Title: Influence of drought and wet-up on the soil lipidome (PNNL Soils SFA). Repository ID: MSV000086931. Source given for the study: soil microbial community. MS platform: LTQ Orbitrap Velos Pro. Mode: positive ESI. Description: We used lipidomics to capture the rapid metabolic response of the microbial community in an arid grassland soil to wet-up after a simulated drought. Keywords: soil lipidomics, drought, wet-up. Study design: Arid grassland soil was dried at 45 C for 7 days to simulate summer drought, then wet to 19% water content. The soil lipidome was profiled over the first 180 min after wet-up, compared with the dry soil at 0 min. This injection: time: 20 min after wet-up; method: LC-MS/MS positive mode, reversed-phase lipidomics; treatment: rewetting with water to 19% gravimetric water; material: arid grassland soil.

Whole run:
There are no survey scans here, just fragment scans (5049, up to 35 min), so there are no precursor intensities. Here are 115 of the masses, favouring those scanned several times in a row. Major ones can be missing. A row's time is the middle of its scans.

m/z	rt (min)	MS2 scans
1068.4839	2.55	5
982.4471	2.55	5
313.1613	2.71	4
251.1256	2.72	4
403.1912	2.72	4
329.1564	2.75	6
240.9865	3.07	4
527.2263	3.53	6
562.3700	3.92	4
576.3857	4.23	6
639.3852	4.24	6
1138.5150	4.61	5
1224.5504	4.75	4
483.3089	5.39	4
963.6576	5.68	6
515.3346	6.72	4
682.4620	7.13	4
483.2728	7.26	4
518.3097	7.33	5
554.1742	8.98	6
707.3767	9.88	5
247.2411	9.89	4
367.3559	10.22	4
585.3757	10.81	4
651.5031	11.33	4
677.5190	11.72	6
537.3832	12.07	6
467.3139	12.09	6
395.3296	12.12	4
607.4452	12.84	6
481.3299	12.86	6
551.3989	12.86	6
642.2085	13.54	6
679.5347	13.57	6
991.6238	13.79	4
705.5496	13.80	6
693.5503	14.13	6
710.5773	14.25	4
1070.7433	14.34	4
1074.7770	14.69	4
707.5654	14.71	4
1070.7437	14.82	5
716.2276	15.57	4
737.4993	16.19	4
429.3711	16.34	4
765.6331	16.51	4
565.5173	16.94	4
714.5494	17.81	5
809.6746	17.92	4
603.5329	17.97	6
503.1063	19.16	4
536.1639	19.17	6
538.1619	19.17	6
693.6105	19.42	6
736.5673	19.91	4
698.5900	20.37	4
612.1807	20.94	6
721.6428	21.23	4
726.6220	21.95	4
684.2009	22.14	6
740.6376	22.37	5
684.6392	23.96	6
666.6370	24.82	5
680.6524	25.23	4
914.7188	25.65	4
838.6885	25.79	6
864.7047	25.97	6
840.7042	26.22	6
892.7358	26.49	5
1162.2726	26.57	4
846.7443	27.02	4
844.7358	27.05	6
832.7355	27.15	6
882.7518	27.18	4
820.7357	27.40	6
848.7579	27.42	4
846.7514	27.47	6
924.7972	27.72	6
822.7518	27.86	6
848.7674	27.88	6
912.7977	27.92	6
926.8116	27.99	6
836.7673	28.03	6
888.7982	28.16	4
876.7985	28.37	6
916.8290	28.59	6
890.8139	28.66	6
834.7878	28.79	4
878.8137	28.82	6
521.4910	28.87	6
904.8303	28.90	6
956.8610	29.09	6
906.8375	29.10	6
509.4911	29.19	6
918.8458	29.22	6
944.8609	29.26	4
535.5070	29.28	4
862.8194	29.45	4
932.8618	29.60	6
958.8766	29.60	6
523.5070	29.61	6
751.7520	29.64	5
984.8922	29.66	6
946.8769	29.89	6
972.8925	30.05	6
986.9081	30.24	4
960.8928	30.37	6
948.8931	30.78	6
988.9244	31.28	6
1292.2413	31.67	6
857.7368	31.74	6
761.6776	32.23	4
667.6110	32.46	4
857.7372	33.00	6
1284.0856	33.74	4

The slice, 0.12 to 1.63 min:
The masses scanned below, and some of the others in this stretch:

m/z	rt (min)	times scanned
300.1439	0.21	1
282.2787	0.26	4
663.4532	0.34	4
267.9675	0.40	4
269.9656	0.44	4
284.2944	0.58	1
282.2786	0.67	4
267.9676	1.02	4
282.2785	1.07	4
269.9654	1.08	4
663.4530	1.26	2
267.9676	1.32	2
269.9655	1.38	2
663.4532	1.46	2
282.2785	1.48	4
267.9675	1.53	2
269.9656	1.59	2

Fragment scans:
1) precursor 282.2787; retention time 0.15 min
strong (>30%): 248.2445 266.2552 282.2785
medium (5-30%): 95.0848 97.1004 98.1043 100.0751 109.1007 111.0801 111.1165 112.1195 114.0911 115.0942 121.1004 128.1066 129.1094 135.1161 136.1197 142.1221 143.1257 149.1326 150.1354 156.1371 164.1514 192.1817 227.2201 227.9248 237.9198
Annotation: Composition C18H36NO+; not identified further. Some main peaks are unassigned, so the spectrum may be mixed.

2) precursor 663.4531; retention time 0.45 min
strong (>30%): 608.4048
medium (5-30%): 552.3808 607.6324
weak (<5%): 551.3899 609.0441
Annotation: Composition C42H64O4P+; not identified further. This scan alone may not settle the call.

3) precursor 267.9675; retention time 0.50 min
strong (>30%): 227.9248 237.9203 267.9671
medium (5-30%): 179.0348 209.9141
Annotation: Reads as inorganic or metal-containing ion.

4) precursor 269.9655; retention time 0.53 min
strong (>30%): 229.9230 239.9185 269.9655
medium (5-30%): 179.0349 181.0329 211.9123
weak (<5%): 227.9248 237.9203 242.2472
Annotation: Reads as inorganic or metal-containing ion.

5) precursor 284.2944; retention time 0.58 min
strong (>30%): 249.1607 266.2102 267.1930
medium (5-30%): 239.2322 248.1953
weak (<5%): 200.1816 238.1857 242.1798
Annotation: Tentative composition C18H38NO+. Some main peaks are unassigned, so the spectrum may be mixed.

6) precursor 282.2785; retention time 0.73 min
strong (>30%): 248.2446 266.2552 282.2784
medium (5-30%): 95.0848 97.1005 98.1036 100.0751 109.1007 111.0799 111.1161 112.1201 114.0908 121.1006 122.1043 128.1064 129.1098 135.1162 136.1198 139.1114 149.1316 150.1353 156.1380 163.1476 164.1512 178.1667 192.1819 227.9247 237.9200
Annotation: Composition C18H36NO+; not identified further. Some main peaks are unassigned, so the spectrum may be mixed.

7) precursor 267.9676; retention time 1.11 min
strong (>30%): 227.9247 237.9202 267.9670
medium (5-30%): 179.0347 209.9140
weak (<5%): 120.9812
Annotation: Reads as inorganic or metal-containing ion.

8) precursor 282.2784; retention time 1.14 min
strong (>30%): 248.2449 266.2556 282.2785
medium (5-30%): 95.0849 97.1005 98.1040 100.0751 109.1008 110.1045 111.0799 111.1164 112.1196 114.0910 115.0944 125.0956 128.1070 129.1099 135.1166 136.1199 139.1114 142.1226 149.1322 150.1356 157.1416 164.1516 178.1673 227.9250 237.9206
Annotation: Composition C18H36NO+; not identified further. Some main peaks are unassigned, so the spectrum may be mixed.

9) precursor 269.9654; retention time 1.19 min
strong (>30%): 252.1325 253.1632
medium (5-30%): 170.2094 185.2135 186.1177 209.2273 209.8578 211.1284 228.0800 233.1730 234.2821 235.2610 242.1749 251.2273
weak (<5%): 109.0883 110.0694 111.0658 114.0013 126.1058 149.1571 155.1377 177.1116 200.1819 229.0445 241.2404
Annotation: Reads as inorganic or metal-containing ion. This scan alone may not settle the call.

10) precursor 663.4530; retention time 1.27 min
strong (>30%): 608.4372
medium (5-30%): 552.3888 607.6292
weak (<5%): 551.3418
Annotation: Composition C42H64O4P+; not identified further. This scan alone may not settle the call.

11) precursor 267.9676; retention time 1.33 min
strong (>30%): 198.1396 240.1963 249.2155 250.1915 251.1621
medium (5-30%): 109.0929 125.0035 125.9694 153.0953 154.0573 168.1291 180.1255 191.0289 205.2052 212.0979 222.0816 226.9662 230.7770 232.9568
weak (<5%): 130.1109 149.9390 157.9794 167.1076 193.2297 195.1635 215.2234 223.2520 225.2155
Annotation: Reads as inorganic or metal-containing ion. This scan alone may not settle the call.

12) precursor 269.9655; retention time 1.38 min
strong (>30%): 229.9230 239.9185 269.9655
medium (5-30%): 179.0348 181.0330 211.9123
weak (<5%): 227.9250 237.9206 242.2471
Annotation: Reads as inorganic or metal-containing ion.

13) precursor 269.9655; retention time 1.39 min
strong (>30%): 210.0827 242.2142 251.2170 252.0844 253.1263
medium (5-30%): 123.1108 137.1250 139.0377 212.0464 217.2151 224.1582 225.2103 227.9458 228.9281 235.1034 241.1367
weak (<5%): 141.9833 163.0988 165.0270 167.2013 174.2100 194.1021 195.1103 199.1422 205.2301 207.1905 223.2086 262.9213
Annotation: Reads as inorganic or metal-containing ion. This scan alone may not settle the call.

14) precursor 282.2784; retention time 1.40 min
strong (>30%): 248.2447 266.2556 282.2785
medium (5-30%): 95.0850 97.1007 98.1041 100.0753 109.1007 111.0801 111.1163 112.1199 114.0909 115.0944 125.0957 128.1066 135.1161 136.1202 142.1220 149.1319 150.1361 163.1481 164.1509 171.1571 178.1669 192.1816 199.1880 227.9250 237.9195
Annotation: Composition C18H36NO+; not identified further. Some main peaks are unassigned, so the spectrum may be mixed.

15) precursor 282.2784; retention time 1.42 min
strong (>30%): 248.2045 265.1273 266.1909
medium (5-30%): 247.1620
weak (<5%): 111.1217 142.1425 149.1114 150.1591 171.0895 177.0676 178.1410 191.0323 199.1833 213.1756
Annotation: Tentative composition C18H36NO+. Some main peaks are unassigned, so the spectrum may be mixed.

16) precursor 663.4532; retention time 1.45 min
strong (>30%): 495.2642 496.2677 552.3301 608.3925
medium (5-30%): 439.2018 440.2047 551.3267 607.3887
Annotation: Composition C42H64O4P+; not identified further. Some main peaks are unassigned, so the spectrum may be mixed.

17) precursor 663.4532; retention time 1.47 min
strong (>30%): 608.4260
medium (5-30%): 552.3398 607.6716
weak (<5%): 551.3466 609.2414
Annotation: Composition C42H64O4P+; not identified further. This scan alone may not settle the call.

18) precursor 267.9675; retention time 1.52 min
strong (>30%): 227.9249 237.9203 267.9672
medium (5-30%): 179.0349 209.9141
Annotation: Reads as inorganic or metal-containing ion.

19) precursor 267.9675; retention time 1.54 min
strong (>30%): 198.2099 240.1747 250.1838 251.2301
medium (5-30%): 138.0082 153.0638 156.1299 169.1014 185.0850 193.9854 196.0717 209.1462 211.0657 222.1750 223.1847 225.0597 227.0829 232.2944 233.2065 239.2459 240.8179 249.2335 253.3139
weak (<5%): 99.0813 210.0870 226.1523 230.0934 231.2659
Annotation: Reads as inorganic or metal-containing ion. This scan alone may not settle the call.

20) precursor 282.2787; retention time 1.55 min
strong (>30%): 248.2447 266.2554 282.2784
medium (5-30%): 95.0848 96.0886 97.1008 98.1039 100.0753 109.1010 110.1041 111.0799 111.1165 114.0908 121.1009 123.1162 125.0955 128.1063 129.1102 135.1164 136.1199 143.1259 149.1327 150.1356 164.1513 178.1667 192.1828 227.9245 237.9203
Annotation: Composition C18H36NO+; not identified further. Some main peaks are unassigned, so the spectrum may be mixed.

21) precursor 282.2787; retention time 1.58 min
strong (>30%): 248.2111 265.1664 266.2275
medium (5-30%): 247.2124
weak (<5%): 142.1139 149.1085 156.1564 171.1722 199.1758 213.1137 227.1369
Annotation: Tentative composition C18H36NO+. Some main peaks are unassigned, so the spectrum may be mixed.

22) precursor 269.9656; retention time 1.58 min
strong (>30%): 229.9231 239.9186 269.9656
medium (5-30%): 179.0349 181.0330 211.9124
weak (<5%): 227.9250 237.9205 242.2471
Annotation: Reads as inorganic or metal-containing ion.

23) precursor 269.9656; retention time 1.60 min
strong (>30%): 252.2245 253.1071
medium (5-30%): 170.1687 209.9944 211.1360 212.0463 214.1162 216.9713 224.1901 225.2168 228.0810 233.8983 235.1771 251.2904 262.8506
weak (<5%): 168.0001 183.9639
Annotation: Reads as inorganic or metal-containing ion. This scan alone may not settle the call.

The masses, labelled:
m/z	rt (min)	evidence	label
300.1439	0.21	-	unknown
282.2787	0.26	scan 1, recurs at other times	probably C18H36NO+ (the spectrum may be mixed) (perhaps background, or a peak's tail)
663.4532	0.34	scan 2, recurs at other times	probably C42H64O4P+ (perhaps background, or a peak's tail)
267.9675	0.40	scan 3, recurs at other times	probably an inorganic or metal-containing ion (perhaps background, or a peak's tail)
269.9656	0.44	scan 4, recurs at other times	probably an inorganic or metal-containing ion (perhaps background, or a peak's tail)
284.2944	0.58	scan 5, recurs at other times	tentatively C18H38NO+ (the spectrum may be mixed) (perhaps background, or a peak's tail)
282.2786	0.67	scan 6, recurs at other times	probably C18H36NO+ (the spectrum may be mixed) (perhaps background, or a peak's tail)
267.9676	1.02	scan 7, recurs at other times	probably an inorganic or metal-containing ion (perhaps background, or a peak's tail)
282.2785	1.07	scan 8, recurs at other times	probably C18H36NO+ (the spectrum may be mixed) (perhaps background, or a peak's tail)
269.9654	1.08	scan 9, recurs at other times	probably an inorganic or metal-containing ion (perhaps background, or a peak's tail)
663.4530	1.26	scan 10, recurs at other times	probably C42H64O4P+ (perhaps background, or a peak's tail)
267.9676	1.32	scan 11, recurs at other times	probably an inorganic or metal-containing ion (perhaps background, or a peak's tail)
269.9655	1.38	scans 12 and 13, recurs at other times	probably an inorganic or metal-containing ion (perhaps background, or a peak's tail)
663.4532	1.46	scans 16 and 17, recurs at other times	probably C42H64O4P+ (the spectrum may be mixed) (perhaps background, or a peak's tail)
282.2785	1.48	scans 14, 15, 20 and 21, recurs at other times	probably C18H36NO+ (the spectrum may be mixed) (perhaps background, or a peak's tail)
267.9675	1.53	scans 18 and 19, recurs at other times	probably an inorganic or metal-containing ion (perhaps background, or a peak's tail)
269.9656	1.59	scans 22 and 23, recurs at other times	probably an inorganic or metal-containing ion (perhaps background, or a peak's tail)